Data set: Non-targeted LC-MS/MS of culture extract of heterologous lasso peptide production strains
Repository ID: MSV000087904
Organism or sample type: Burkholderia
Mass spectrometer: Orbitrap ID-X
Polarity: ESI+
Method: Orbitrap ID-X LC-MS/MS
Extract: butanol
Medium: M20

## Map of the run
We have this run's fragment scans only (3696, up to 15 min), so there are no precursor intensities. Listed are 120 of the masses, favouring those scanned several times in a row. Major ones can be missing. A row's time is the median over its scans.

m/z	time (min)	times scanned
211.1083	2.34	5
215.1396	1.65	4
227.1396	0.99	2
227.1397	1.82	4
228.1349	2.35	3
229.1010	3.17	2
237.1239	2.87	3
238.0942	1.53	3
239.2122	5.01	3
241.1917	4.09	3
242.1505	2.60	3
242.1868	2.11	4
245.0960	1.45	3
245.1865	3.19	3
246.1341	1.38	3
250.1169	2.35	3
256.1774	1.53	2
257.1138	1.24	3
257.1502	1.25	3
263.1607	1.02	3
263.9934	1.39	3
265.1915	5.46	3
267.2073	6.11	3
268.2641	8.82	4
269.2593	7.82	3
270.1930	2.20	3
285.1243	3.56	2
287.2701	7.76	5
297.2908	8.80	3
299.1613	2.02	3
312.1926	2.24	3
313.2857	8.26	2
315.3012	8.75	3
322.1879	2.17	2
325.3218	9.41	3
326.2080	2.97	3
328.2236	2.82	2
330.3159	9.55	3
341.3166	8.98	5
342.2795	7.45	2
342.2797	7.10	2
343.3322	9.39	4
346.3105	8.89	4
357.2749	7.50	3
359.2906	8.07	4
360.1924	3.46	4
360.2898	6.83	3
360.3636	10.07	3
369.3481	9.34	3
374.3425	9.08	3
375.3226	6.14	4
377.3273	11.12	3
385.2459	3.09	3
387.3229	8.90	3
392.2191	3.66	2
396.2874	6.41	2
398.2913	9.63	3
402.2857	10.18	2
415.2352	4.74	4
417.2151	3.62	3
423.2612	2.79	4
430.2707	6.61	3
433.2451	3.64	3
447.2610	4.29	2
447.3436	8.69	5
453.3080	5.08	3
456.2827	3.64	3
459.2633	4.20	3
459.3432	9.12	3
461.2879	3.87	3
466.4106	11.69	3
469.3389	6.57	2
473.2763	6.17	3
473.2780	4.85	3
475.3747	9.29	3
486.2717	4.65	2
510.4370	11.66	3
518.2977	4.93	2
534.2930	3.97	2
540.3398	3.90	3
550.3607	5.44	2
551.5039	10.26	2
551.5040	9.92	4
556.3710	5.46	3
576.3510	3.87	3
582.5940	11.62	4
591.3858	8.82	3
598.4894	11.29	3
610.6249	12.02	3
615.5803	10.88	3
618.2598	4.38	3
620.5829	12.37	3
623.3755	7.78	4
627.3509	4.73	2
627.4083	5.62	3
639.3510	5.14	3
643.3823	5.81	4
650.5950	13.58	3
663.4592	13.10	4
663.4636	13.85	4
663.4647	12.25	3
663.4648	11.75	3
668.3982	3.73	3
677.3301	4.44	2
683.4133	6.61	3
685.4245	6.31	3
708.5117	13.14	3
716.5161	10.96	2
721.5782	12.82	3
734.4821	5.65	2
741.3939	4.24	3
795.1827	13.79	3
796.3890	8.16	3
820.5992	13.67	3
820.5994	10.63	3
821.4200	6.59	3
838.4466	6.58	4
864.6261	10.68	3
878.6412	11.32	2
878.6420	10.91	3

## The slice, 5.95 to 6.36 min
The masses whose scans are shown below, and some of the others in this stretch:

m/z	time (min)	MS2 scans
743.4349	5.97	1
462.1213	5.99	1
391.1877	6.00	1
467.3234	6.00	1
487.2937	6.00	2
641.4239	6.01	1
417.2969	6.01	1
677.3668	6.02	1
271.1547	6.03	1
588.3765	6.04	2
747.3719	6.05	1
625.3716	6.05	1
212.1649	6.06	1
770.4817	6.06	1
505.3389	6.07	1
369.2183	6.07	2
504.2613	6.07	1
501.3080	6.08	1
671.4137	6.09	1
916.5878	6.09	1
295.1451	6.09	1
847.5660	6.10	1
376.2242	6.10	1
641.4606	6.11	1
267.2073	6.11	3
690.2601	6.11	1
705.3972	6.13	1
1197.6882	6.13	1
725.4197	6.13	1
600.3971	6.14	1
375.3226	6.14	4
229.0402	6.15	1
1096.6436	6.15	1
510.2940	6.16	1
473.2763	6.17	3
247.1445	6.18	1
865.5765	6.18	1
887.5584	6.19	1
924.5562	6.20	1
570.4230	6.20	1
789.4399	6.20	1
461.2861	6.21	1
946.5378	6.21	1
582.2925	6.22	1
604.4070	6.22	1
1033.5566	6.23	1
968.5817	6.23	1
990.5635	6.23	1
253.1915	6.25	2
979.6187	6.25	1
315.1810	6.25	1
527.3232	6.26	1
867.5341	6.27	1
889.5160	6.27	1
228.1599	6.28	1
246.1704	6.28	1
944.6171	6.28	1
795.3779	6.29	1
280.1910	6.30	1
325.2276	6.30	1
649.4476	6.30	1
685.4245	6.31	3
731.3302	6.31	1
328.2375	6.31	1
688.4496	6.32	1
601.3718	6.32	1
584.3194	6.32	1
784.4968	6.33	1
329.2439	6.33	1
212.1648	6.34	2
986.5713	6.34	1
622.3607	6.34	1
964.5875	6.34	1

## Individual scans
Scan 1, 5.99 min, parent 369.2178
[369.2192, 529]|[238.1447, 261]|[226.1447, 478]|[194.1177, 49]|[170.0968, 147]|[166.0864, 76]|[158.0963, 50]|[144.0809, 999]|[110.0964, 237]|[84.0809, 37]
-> Level 3: C22H28N2O3 | [M+H]+ | Hirsutine or isomer | C1(C(=COC)C(=O)OC)CC2c3[nH]c4ccccc4c3CCN2CC1CC. (Alkaloids and derivatives / Corynanthean-type alkaloids).
Annotated peaks:
  369.2192 = C22H29N2O3+ precursor
  238.1447 = C13H20NO3+
  226.1447 = C12H20NO3+
  194.1177 = C11H16NO2+
  170.0968 = C12H12N+
  166.0864 = C9H12NO2+
  158.0963 = C11H12N+
  144.0809 = C10H10N+
  110.0964 = C7H12N+

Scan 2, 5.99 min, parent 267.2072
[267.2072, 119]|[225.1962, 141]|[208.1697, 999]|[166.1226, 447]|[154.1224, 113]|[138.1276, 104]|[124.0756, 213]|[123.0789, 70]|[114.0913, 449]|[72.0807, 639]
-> Ion C15H27N2O2+, likely [M+H]+ of C15H26N2O2; structure open. Estimated probability 0.86.
Annotated peaks:
  267.2072 = C15H27N2O2+ precursor
  225.1962 = C13H25N2O+
  208.1697 = C13H22NO+
  166.1226 = C10H16NO+
  154.1224 = C9H16NO+
  138.1276 = C9H16N+
  124.0756 = C7H10NO+
  114.0913 = C6H12NO+
  72.0807 = C4H10N+

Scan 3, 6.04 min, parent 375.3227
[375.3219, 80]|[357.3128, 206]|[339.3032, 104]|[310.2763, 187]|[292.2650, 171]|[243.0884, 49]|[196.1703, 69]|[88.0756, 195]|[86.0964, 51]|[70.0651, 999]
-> Ion C20H43N2O4+, likely [M+H]+ of C20H42N2O4; structure open. Estimated probability 0.96.
Annotated peaks:
  375.3219 = C20H43N2O4+ precursor
  357.3128 = C20H41N2O3+
  292.2650 = C19H34NO+
  196.1703 = C12H22NO+
  88.0756 = C4H10NO+
  86.0964 = C5H12N+
  70.0651 = C4H8N+

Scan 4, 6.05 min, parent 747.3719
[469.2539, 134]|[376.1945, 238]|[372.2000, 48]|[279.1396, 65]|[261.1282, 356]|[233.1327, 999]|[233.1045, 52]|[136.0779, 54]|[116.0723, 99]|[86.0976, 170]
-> Ion C39H51N6O9+, likely [M+H]+ of C39H50N6O9; structure open. Estimated probability 0.97. Likely class: Polypeptides.
Candidates for C39H50N6O9 [M+H]+, with the chance of each:
  CC(C)CC(NC(=O)C(Cc1ccccc1)NC(=O)C1CCC(=O)N1)C(=O)N1CCCC1C(=O)NC(Cc1ccc(O)cc1)C(=O)N1CCCC1C(=O)O (in silico) (0.18)
  other (0.82)
Annotated peaks:
  261.1282 = C19H17O+
  233.1327 = C18H17+

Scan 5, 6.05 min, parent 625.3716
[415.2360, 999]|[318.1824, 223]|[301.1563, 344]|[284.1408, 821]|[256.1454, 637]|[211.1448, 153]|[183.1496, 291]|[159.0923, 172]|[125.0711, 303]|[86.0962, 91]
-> Ion C33H49N6O6+, likely [M+H]+ of C33H48N6O6; structure open. Estimated probability 0.98. Likely class: Polypeptides.
Annotated peaks:
  301.1563 = C20H19N3+•
  284.1408 = C18H20O3+•
  256.1454 = C15H18N3O+
  211.1448 = C11H19N2O2+
  183.1496 = C10H19N2O+
  159.0923 = C10H11N2+
  125.0711 = C6H9N2O+
  86.0962 = C5H12N+

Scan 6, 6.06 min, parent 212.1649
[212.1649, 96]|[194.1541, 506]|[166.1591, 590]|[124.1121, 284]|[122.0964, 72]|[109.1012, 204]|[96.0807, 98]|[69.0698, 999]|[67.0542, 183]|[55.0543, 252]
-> Ion formula C12H22NO2+; adduct and structure open. Estimated probability 1.00.
Annotated peaks:
  212.1649 = C12H22NO2+ precursor
  194.1541 = C12H20NO+
  166.1591 = C11H20N+
  124.1121 = C8H14N+
  122.0964 = C8H12N+
  109.1012 = C8H13+
  96.0807 = C6H10N+
  69.0698 = C5H9+
  67.0542 = C5H7+
  55.0543 = C4H7+

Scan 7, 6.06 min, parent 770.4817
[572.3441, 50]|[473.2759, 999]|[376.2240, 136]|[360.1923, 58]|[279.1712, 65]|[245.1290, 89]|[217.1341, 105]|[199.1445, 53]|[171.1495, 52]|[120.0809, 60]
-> Ion C40H64N7O8+, likely [M+H]+ of C40H63N7O8; structure open. Estimated probability 0.75.
Candidates for C40H63N7O8 [M+H]+, with the chance of each:
  CC(C)CC(NC(=O)C(Cc1ccccc1)NC(=O)C1CCCN1C(=O)C1CCCN1C(=O)C(NC(=O)C(NC(=O)C(N)C(C)C)C(C)C)C(C)C)C(=O)O (in silico) (0.14)
  other (0.86)
Annotated peaks:
  572.3441 = C30H46N5O6+
  473.2759 = C25H37N4O5+
  279.1712 = C15H23N2O3+
  245.1290 = C14H17N2O2+
  217.1341 = C13H17N2O+
  199.1445 = C10H19N2O2+
  171.1495 = C9H19N2O+
  120.0809 = C8H10N+

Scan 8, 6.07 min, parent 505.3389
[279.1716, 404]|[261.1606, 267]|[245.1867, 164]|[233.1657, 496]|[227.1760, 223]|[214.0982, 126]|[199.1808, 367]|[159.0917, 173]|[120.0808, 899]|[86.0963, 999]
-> [M+H]+ of C27H44N4O5; a weak lead is CC(C)CC(N)C(=O)NC(CC(C)C)C(=O)NC(CC(C)C)C(=O)NC(Cc1ccccc1)C(=O)O or something close to it. Estimated probability 0.52. Likely class: Polypeptides.
Candidates for C27H44N4O5 [M+H]+, with the chance of each:
  CC(C)CC(N)C(=O)NC(CC(C)C)C(=O)NC(CC(C)C)C(=O)NC(Cc1ccccc1)C(=O)O (0.15)
  CCC(C)C(N)C(=O)NC(C(=O)NC(C(=O)NC(Cc1ccccc1)C(=O)O)C(C)CC)C(C)CC (0.06)
  other (0.79)
Annotated peaks:
  279.1716 = C15H23N2O3+
  261.1606 = C15H21N2O2+
  245.1867 = C12H25N2O3+
  233.1657 = C14H21N2O+
  227.1760 = C12H23N2O2+
  214.0982 = C12H12N3O+
  199.1808 = C11H23N2O+
  159.0917 = C10H11N2+
  120.0808 = C8H10N+
  86.0963 = C5H12N+

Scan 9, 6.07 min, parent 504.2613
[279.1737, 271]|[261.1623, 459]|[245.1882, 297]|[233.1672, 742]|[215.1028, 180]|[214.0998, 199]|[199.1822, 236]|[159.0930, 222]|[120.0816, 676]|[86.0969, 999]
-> Ion C28H34N5O4+, likely [M+H]+ of C28H33N5O4; structure open. Estimated probability 0.73. Likely class: Carboxylic acids and derivatives.
Annotated peaks:
  279.1737 = C20H23O+
  245.1882 = C15H23N3+•
  215.1028 = C9H15N2O4+
  214.0998 = C14H14O2+•
  120.0816 = C8H10N+
  86.0969 = C5H12N+

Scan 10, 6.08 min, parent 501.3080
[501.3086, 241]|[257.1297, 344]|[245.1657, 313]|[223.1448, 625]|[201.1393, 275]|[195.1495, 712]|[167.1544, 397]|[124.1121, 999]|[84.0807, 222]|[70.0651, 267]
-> Tentative formulas, best first: C27H41N4O5+, score 0.14. Fragments with one fitting formula: 167.1544 C10H19N2+, 124.1121 C8H14N+, 84.0807 C5H10N+, 70.0651 C4H8N+.

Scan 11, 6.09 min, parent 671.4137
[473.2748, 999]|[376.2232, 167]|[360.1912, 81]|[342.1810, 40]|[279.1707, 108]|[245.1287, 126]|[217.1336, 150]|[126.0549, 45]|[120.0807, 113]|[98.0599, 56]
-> Ion C35H55N6O7+, likely [M+H]+ of C35H54N6O7; structure open. Estimated probability 1.00. Likely class: Polypeptides.
Candidates for C35H54N6O7 [M+H]+, with the chance of each:
  CC(C)CC(NC(=O)C(Cc1ccccc1)NC(=O)C1CCCN1C(=O)C1CCCN1C(=O)C(NC(=O)C(N)C(C)C)C(C)C)C(=O)O (0.47)
  CCC(C)C(NC(=O)C(Cc1ccccc1)NC(=O)C1CCCN1C(=O)C1CCCN1C(=O)C(NC(=O)C(N)C(C)C)C(C)C)C(=O)O (in silico) (0.03)
  other (0.50)
Annotated peaks:
  473.2748 = C25H37N4O5+
  376.2232 = C20H30N3O4+
  360.1912 = C19H26N3O4+
  279.1707 = C15H23N2O3+
  245.1287 = C14H17N2O2+
  217.1336 = C13H17N2O+
  126.0549 = C6H8NO2+
  120.0807 = C8H10N+
  98.0599 = C5H8NO+

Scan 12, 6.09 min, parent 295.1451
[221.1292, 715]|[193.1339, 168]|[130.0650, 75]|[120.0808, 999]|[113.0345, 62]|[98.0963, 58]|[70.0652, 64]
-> Ion C18H19N2O2+, likely [M+H]+ of C18H18N2O2; structure open. Estimated probability 0.77.
Annotated peaks:
  130.0650 = C9H8N+
  120.0808 = C8H10N+
  113.0345 = C4H5N2O2+
  98.0963 = C6H12N+
  70.0652 = C4H8N+

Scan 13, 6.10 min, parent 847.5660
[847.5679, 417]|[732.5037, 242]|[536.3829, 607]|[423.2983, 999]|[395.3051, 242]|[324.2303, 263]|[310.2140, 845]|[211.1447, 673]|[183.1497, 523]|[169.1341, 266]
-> Fragments with one fitting formula: 169.1341 C9H17N2O+.

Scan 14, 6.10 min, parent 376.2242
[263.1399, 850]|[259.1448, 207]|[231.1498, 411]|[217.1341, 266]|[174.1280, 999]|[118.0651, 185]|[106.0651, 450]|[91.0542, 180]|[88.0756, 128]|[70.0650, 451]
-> Ion formula probably C20H30N3O4+. Estimated probability 0.88. Likely class: Carboxylic acids and derivatives.
Annotated peaks:
  263.1399 = C14H19N2O3+
  259.1448 = C15H19N2O2+
  231.1498 = C14H19N2O+
  217.1341 = C13H17N2O+
  174.1280 = C12H16N+
  118.0651 = C8H8N+
  106.0651 = C7H8N+
  91.0542 = C7H7+
  88.0756 = C4H10NO+
  70.0650 = C4H8N+

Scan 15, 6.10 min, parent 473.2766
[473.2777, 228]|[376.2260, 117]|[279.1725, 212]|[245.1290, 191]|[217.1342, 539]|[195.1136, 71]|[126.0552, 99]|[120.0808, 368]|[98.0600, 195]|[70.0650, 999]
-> Ion C25H37N4O5+, likely [M+H]+ of C25H36N4O5; structure open. Estimated probability 1.00. Likely class: Polypeptides.
Candidates for C25H36N4O5 [M+H]+, with the chance of each:
  CC(C)CC(NC(=O)C(Cc1ccccc1)NC(=O)C1CCCN1C(=O)C1CCCN1)C(=O)O (in silico) (0.16)
  CCC(C)C(NC(=O)C(Cc1ccccc1)NC(=O)C1CCCN1C(=O)C1CCCN1)C(=O)O (in silico) (0.07)
  other (0.77)
Annotated peaks:
  473.2777 = C25H37N4O5+ precursor
  279.1725 = C18H21N3+•
  245.1290 = C14H17N2O2+
  217.1342 = C13H17N2O+
  195.1136 = C10H15N2O2+
  126.0552 = C6H8NO2+
  120.0808 = C8H10N+
  98.0600 = C5H8NO+
  70.0650 = C4H8N+

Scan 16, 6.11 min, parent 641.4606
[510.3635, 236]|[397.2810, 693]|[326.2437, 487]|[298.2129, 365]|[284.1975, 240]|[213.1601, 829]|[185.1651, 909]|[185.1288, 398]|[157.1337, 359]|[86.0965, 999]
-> [M+H]+ of C32H60N6O7; a weak lead is CCC(C)C(N)C(=O)NC(C(=O)NC(C)C(=O)NC(C(=O)NC(CC(C)C)C(=O)NC(C(=O)O)C(C)CC)C(C)CC)C(C)C or something close to it. Estimated probability 0.52. Likely class: Carboxylic acids and derivatives.
Annotated peaks:
  510.3635 = C26H48N5O5+
  397.2810 = C20H37N4O4+
  326.2437 = C17H32N3O3+
  298.2129 = C15H28N3O3+
  284.1975 = C14H26N3O3+
  213.1601 = C11H21N2O2+
  185.1651 = C10H21N2O+
  185.1288 = C9H17N2O2+
  157.1337 = C8H17N2O+
  86.0965 = C5H12N+

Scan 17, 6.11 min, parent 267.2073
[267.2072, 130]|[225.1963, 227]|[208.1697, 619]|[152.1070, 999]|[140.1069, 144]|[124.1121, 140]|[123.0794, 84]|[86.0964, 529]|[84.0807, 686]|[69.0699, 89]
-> Ion formula C15H27N2O2+; adduct and structure open. Estimated probability 0.92.
Annotated peaks:
  267.2072 = C15H27N2O2+ precursor
  225.1963 = C13H25N2O+
  208.1697 = C13H22NO+
  152.1070 = C9H14NO+
  140.1069 = C8H14NO+
  124.1121 = C8H14N+
  86.0964 = C5H12N+
  84.0807 = C5H10N+
  69.0699 = C5H9+

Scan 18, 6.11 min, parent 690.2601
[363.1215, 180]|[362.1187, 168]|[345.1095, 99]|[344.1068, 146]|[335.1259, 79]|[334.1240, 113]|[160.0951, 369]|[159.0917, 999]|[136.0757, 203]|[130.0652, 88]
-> Ion C35H40N5O8S+, likely [M+H]+ of C35H39N5O8S; structure open. Estimated probability 0.90. Likely class: Polypeptides.
Candidates for C35H39N5O8S [M+H]+, with the chance of each:
  CS(=O)CCC(NC=O)C(=O)NC(Cc1c[nH]c2ccccc12)C(=O)NC(Cc1ccc(O)cc1)C(=O)NC(Cc1ccccc1)C(=O)O (in silico) (0.15)
  other (0.85)
Annotated peaks:
  345.1095 = C17H17N2O6+
  159.0917 = C10H11N2+
  136.0757 = C8H10NO+
  130.0652 = C9H8N+

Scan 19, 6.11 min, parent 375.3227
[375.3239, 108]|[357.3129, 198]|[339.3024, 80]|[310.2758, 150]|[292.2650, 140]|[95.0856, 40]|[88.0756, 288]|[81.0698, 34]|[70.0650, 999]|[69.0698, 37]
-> Ion C20H43N2O4+, likely [M+H]+ of C20H42N2O4; structure open. Estimated probability 0.96.
Annotated peaks:
  375.3239 = C20H43N2O4+ precursor
  357.3129 = C20H41N2O3+
  88.0756 = C4H10NO+
  70.0650 = C4H8N+

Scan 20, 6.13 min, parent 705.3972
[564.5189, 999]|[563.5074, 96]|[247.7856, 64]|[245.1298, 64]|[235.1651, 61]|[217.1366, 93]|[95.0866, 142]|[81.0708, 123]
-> Ion formula C36H54N6NaO7+; adduct and structure open. This ion alone may not settle the call. Much of the strong signal is not assigned to this ion.

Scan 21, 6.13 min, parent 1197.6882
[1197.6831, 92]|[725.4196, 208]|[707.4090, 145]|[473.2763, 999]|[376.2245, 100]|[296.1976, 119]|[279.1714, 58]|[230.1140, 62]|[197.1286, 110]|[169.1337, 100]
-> Ion formula probably C58H93N12O15+. Estimated probability 0.59.
Annotated peaks:
  1197.6831 = C58H93N12O15+ precursor
  296.1976 = C15H26N3O3+
  279.1714 = C15H23N2O3+
  197.1286 = C10H17N2O2+
  169.1337 = C9H17N2O+

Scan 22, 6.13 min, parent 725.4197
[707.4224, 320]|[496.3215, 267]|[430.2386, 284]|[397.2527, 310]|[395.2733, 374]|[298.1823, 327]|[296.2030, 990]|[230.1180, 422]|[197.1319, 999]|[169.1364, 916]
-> Ion C33H57N8O10+, likely [M+H]+ of C33H56N8O10; structure open. Estimated probability 0.78. Likely class: Carboxylic acids and derivatives.
Annotated peaks:
  430.2386 = C16H36N3O10+
  298.1823 = C8H24N7O5+
  296.2030 = C9H26N7O4+
  230.1180 = C14H16NO2+
  197.1319 = C15H17+

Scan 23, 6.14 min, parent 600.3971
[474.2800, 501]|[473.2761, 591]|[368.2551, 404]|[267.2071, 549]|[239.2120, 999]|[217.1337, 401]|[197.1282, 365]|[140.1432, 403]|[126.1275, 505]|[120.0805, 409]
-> Fragments with one fitting formula: 140.1432 C9H18N+, 126.1275 C8H16N+, 120.0805 C8H10N+.

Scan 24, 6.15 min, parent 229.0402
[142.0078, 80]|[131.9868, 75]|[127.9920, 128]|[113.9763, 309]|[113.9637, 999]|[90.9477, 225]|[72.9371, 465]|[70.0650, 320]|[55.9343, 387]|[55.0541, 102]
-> Likely inorganic or metal-containing ion. Estimated probability 0.80.

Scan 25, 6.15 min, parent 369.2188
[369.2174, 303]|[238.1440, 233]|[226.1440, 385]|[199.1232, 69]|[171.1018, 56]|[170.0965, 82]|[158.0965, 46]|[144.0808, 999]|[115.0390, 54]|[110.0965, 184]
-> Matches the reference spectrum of Hirsutine. Formula C22H28N2O3, ion [M+H]+, structure CCC1CN2CCc3c([nH]c4ccccc34)C2CC1C(=COC)C(=O)OC.
Annotated peaks:
  369.2174 = C22H29N2O3+ precursor
  238.1440 = C13H20NO3+
  226.1440 = C12H20NO3+
  199.1232 = C13H15N2+
  171.1018 = C9H15O3+
  170.0965 = C12H12N+
  158.0965 = C11H12N+
  144.0808 = C10H10N+
  115.0390 = C5H7O3+ (*C(=COC)C(=O)OC)
  110.0965 = C7H12N+

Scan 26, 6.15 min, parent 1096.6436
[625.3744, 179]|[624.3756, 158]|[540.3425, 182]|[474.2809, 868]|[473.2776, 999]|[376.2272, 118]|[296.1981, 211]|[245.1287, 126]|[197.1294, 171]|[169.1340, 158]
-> Fragments with one fitting formula: 169.1340 C9H17N2O+.

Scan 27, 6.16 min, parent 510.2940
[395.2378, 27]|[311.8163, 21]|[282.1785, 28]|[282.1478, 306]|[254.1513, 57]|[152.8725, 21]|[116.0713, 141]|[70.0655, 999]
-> Ion C24H40N5O7+, likely [M+H]+ of C24H39N5O7; structure open. Estimated probability 0.97. Likely class: Polypeptides.
Candidates for C24H39N5O7 [M+H]+, with the chance of each:
  CCC(C)C(NC(=O)C1CCCN1C(=O)C(CO)NC(=O)C1CCCN1)C(=O)N1CCCC1C(=O)O (in silico) (0.16)
  CCC(C)C(NC(=O)C1CCCN1C(=O)C1CCCN1C(=O)C(N)CO)C(=O)N1CCCC1C(=O)O (in silico) (0.05)
  other (0.79)
Annotated peaks:
  116.0713 = C5H10NO2+
  70.0655 = C4H8N+

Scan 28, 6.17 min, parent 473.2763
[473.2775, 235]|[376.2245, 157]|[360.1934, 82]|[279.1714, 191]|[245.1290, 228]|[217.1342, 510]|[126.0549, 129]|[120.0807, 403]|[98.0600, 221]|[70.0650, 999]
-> Ion C25H37N4O5+, likely [M+H]+ of C25H36N4O5; structure open. Estimated probability 1.00.
Candidates for C25H36N4O5 [M+H]+, with the chance of each:
  CC(C)CC(NC(=O)C(Cc1ccccc1)NC(=O)C1CCCN1C(=O)C1CCCN1)C(=O)O (in silico) (0.16)
  CCC(C)C(NC(=O)C(Cc1ccccc1)NC(=O)C1CCCN1C(=O)C1CCCN1)C(=O)O (in silico) (0.07)
  other (0.77)
Annotated peaks:
  473.2775 = C25H37N4O5+ precursor
  279.1714 = C15H23N2O3+
  245.1290 = C14H17N2O2+
  217.1342 = C13H17N2O+
  126.0549 = C6H8NO2+
  120.0807 = C8H10N+
  98.0600 = C5H8NO+
  70.0650 = C4H8N+

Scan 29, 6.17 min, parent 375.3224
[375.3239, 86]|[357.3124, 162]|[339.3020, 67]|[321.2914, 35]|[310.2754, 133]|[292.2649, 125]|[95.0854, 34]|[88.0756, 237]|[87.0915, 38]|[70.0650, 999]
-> Ion C20H43N2O4+, likely [M+H]+ of C20H42N2O4; structure open. Estimated probability 0.96.
Annotated peaks:
  375.3239 = C20H43N2O4+ precursor
  357.3124 = C20H41N2O3+
  339.3020 = C20H39N2O2+
  310.2754 = C19H36NO2+
  292.2649 = C19H34NO+
  88.0756 = C4H10NO+
  70.0650 = C4H8N+

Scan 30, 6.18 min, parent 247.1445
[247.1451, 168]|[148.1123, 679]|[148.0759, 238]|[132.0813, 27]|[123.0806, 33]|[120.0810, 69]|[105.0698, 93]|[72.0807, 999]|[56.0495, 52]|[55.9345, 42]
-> Ion formula C14H19N2O2+; adduct and structure open. Estimated probability 0.99.
Annotated peaks:
  247.1451 = C14H19N2O2+ precursor
  148.1123 = C10H14N+
  148.0759 = C9H10NO+
  120.0810 = C8H10N+
  105.0698 = C8H9+
  72.0807 = C4H10N+
  56.0495 = C3H6N+

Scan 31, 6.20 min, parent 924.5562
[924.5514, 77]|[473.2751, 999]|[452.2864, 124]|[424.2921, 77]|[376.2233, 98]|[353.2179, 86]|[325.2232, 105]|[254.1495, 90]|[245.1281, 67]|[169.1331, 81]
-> Ion formula probably C47H74N9O10+. Estimated probability 0.65.
Annotated peaks:
  924.5514 = C47H74N9O10+ precursor
  254.1495 = C12H20N3O3+
  245.1281 = C14H17N2O2+
  169.1331 = C9H17N2O+

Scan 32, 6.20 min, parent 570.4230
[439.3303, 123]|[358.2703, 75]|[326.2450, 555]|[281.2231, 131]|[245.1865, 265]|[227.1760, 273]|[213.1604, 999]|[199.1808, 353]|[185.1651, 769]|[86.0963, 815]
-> Ion C29H56N5O6+, likely [M+H]+ of C29H55N5O6; structure open. Estimated probability 0.96. Likely class: Carboxylic acids and derivatives.
Annotated peaks:
  358.2703 = C18H36N3O4+
  281.2231 = C16H29N2O2+
  245.1865 = C12H25N2O3+
  227.1760 = C12H23N2O2+
  213.1604 = C11H21N2O2+
  199.1808 = C11H23N2O+
  185.1651 = C10H21N2O+
  86.0963 = C5H12N+

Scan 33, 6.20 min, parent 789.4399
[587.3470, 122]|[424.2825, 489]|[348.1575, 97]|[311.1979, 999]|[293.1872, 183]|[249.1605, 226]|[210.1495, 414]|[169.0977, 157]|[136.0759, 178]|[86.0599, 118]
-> Fragments with one fitting formula: 136.0759 C8H10NO+, 86.0599 C4H8NO+.

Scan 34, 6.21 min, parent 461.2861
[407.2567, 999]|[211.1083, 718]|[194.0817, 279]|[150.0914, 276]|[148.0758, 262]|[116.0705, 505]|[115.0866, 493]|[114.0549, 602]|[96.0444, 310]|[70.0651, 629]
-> Fragments with one fitting formula: 150.0914 C9H12NO+, 116.0705 C5H10NO2+, 115.0866 C5H11N2O+, 114.0549 C5H8NO2+, 96.0444 C5H6NO+, 70.0651 C4H8N+.

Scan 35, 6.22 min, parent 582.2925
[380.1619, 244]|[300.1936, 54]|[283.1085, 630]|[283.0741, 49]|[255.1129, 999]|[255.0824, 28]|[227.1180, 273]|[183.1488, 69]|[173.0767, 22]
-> Ion formula probably C29H44NO11+. A better scan would help confirm this. Much of the strong signal is not assigned to this ion.

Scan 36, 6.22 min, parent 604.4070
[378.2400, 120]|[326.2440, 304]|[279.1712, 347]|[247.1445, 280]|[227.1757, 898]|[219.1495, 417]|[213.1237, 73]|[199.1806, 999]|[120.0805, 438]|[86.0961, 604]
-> [M+H]+ of C32H53N5O6; a weak lead is CC(C)CC(N)C(=O)NC(CC(C)C)C(=O)NC(C(=O)NC(CC(C)C)C(=O)NC(Cc1ccccc1)C(=O)O)C(C)C or something close to it. Estimated probability 0.52. Likely class: Polypeptides.
Annotated peaks:
  326.2440 = C17H32N3O3+
  279.1712 = C15H23N2O3+
  247.1445 = C14H19N2O2+
  227.1757 = C12H23N2O2+
  219.1495 = C13H19N2O+
  213.1237 = C10H17N2O3+
  199.1806 = C11H23N2O+
  120.0805 = C8H10N+
  86.0961 = C5H12N+

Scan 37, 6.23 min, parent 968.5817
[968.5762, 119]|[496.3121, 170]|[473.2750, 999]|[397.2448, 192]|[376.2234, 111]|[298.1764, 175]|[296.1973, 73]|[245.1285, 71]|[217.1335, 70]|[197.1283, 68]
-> [M+H]+ of C49H77N9O11; a weak lead is CC(C)CC(NC(=O)C(Cc1ccccc1)NC(=O)C1CCCN1C(=O)C1CCCN1C(=O)C(NC(=O)C(NC(=O)C(NC(=O)C1CCCN1C(=O)C(N)C(C)O)C(C)C)C(C)C)C(C)C)C(=O)O or something close to it. Estimated probability 0.51.
Candidates for C49H77N9O11 [M+H]+, with the chance of each:
  CC(C)CC(NC(=O)C(Cc1ccccc1)NC(=O)C1CCCN1C(=O)C1CCCN1C(=O)C(NC(=O)C(NC(=O)C(NC(=O)C1CCCN1C(=O)C(N)C(C)O)C(C)C)C(C)C)C(C)C)C(=O)O (0.29)
  other (0.71)
Annotated peaks:
  968.5762 = C49H78N9O11+ precursor
  296.1973 = C15H26N3O3+
  245.1285 = C14H17N2O2+
  217.1335 = C13H17N2O+
  197.1283 = C10H17N2O2+

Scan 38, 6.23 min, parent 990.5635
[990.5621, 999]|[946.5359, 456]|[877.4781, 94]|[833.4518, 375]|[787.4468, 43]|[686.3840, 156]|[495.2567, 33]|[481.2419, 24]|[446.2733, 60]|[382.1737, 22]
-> Comes out with scan 37, and the two masses fit one molecule, C49H77N9O11, as [M+H]+ there and [M+Na]+ here. [M+Na]+ of C49H77N9O11; a weak lead is CC(C)CC(NC(=O)C(Cc1ccccc1)NC(=O)C1CCCN1C(=O)C1CCCN1C(=O)C(NC(=O)C(NC(=O)C(NC(=O)C1CCCN1C(=O)C(N)C(C)O)C(C)C)C(C)C)C(C)C)C(=O)O or something close to it. Estimated probability 0.52. Likely class: Polypeptides.
Candidates for C49H77N9O11 [M+Na]+, with the chance of each:
  CC(C)CC(NC(=O)C(Cc1ccccc1)NC(=O)C1CCCN1C(=O)C1CCCN1C(=O)C(NC(=O)C(NC(=O)C(NC(=O)C1CCCN1C(=O)C(N)C(C)O)C(C)C)C(C)C)C(C)C)C(=O)O (0.19)
  other (0.81)

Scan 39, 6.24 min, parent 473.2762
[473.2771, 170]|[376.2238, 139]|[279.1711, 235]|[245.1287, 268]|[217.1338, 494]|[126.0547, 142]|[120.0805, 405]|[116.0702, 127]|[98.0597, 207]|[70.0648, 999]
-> Ion C25H37N4O5+, likely [M+H]+ of C25H36N4O5; structure open. Estimated probability 1.00.
Candidates for C25H36N4O5 [M+H]+, with the chance of each:
  CC(C)CC(NC(=O)C(Cc1ccccc1)NC(=O)C1CCCN1C(=O)C1CCCN1)C(=O)O (in silico) (0.16)
  CCC(C)C(NC(=O)C(Cc1ccccc1)NC(=O)C1CCCN1C(=O)C1CCCN1)C(=O)O (in silico) (0.07)
  other (0.77)
Annotated peaks:
  473.2771 = C25H37N4O5+ precursor
  376.2238 = C20H30N3O4+
  279.1711 = C15H23N2O3+
  245.1287 = C14H17N2O2+
  217.1338 = C13H17N2O+
  126.0547 = C6H8NO2+
  120.0805 = C8H10N+
  116.0702 = C5H10NO2+
  98.0597 = C5H8NO+
  70.0648 = C4H8N+

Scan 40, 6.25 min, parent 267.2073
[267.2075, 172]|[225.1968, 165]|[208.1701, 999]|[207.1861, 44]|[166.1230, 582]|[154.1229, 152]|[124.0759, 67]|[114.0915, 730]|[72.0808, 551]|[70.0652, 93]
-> Ion C15H27N2O2+, likely [M+H]+ of C15H26N2O2; structure open. Estimated probability 0.86.
Annotated peaks:
  267.2075 = C15H27N2O2+ precursor
  225.1968 = C13H25N2O+
  208.1701 = C13H22NO+
  207.1861 = C13H23N2+
  166.1230 = C10H16NO+
  154.1229 = C9H16NO+
  124.0759 = C7H10NO+
  114.0915 = C6H12NO+
  72.0808 = C4H10N+
  70.0652 = C4H8N+

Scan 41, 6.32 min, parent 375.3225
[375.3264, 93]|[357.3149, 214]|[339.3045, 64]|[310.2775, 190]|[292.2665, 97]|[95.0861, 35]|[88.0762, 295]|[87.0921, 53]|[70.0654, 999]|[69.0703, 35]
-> Ion C20H43N2O4+, likely [M+H]+ of C20H42N2O4; structure open. Estimated probability 0.97.
Annotated peaks:
  88.0762 = C4H10NO+
  87.0921 = C4H11N2+
  70.0654 = C4H8N+

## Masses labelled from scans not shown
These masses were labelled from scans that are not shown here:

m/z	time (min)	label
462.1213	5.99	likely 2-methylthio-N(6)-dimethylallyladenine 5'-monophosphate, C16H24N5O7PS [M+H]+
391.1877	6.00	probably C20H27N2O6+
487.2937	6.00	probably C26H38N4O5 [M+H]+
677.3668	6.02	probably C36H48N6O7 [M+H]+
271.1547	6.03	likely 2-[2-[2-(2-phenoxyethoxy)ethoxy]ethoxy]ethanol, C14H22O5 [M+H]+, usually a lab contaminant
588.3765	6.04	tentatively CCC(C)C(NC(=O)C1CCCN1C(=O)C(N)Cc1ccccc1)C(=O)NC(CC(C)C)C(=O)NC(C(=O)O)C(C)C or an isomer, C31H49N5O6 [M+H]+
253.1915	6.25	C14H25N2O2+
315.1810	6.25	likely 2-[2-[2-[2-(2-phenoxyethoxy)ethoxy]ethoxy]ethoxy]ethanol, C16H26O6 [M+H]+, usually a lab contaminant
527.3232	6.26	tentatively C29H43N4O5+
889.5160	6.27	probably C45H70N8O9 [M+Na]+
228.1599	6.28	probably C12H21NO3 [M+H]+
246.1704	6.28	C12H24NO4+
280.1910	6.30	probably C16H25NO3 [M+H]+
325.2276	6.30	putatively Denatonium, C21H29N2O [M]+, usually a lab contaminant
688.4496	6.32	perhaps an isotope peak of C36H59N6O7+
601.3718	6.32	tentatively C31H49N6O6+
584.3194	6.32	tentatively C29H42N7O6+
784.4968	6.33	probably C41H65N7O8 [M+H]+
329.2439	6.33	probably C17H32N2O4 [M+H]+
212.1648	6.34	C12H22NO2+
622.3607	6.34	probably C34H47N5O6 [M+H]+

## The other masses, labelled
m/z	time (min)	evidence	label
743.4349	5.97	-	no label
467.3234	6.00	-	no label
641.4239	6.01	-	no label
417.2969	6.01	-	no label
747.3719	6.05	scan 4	probably C39H50N6O9 [M+H]+
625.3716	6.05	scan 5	probably C33H48N6O6 [M+H]+
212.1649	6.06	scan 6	C12H22NO2+
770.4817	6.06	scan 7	probably C40H63N7O8 [M+H]+
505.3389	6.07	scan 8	tentatively CC(C)CC(N)C(=O)NC(CC(C)C)C(=O)NC(CC(C)C)C(=O)NC(Cc1ccccc1)C(=O)O or an isomer, C27H44N4O5 [M+H]+
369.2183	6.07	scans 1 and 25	putatively Hirsutine, C22H28N2O3 [M+H]+
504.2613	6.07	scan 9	probably C28H33N5O4 [M+H]+
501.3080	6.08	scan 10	no label
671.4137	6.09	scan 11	probably C35H54N6O7 [M+H]+
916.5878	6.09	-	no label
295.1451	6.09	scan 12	probably C18H18N2O2 [M+H]+
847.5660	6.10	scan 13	no label
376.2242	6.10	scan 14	tentatively C20H30N3O4+
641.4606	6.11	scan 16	tentatively CCC(C)C(N)C(=O)NC(C(=O)NC(C)C(=O)NC(C(=O)NC(CC(C)C)C(=O)NC(C(=O)O)C(C)CC)C(C)CC)C(C)C or an isomer, C32H60N6O7 [M+H]+
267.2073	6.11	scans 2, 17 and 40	probably C15H26N2O2 [M+H]+
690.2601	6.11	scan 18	probably C35H39N5O8S [M+H]+
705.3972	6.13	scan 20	probably C36H54N6NaO7+ (the spectrum may be mixed)
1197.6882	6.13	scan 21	tentatively C58H93N12O15+
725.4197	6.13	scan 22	probably C33H56N8O10 [M+H]+
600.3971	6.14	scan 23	no label
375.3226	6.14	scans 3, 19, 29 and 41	probably C20H42N2O4 [M+H]+
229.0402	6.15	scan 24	probably an inorganic or metal-containing ion
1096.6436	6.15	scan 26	no label
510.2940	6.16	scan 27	probably C24H39N5O7 [M+H]+
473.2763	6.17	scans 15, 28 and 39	probably C25H36N4O5 [M+H]+
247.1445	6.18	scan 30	C14H19N2O2+
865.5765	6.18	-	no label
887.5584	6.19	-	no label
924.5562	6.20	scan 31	tentatively C47H74N9O10+
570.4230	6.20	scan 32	probably C29H55N5O6 [M+H]+
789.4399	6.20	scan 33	no label
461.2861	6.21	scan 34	no label
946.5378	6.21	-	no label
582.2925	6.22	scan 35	tentatively C29H44NO11+ (the spectrum may be mixed)
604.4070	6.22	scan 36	tentatively CC(C)CC(N)C(=O)NC(CC(C)C)C(=O)NC(C(=O)NC(CC(C)C)C(=O)NC(Cc1ccccc1)C(=O)O)C(C)C or an isomer, C32H53N5O6 [M+H]+
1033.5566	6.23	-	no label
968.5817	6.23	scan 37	tentatively CC(C)CC(NC(=O)C(Cc1ccccc1)NC(=O)C1CCCN1C(=O)C1CCCN1C(=O)C(NC(=O)C(NC(=O)C(NC(=O)C1CCCN1C(=O)C(N)C(C)O)C(C)C)C(C)C)C(C)C)C(=O)O or an isomer, C49H77N9O11 [M+H]+
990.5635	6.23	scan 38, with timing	probably [M+Na]+ of the molecule that gives 968.5817 (C49H77N9O11)
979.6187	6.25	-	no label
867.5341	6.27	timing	probably [M+H]+ of the molecule that gives 889.5160 (C45H70N8O9)
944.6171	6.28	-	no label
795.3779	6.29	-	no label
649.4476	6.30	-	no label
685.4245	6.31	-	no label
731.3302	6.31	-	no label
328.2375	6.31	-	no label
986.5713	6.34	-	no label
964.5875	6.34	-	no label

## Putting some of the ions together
- At 6.23 min, 2 masses probably come from one molecule, tentatively CC(C)CC(NC(=O)C(Cc1ccccc1)NC(=O)C1CCCN1C(=O)C1CCCN1C(=O)C(NC(=O)C(NC(=O)C(NC(=O)C1CCCN1C(=O)C(N)C(C)O)C(C)C)C(C)C)C(C)C)C(=O)O or an isomer (C49H77N9O11): 968.5817 [M+H]+ and 990.5635 [M+Na]+.
- At 6.27 min, 2 masses probably come from one molecule, C45H70N8O9: 889.5160 [M+Na]+ and 867.5341 [M+H]+.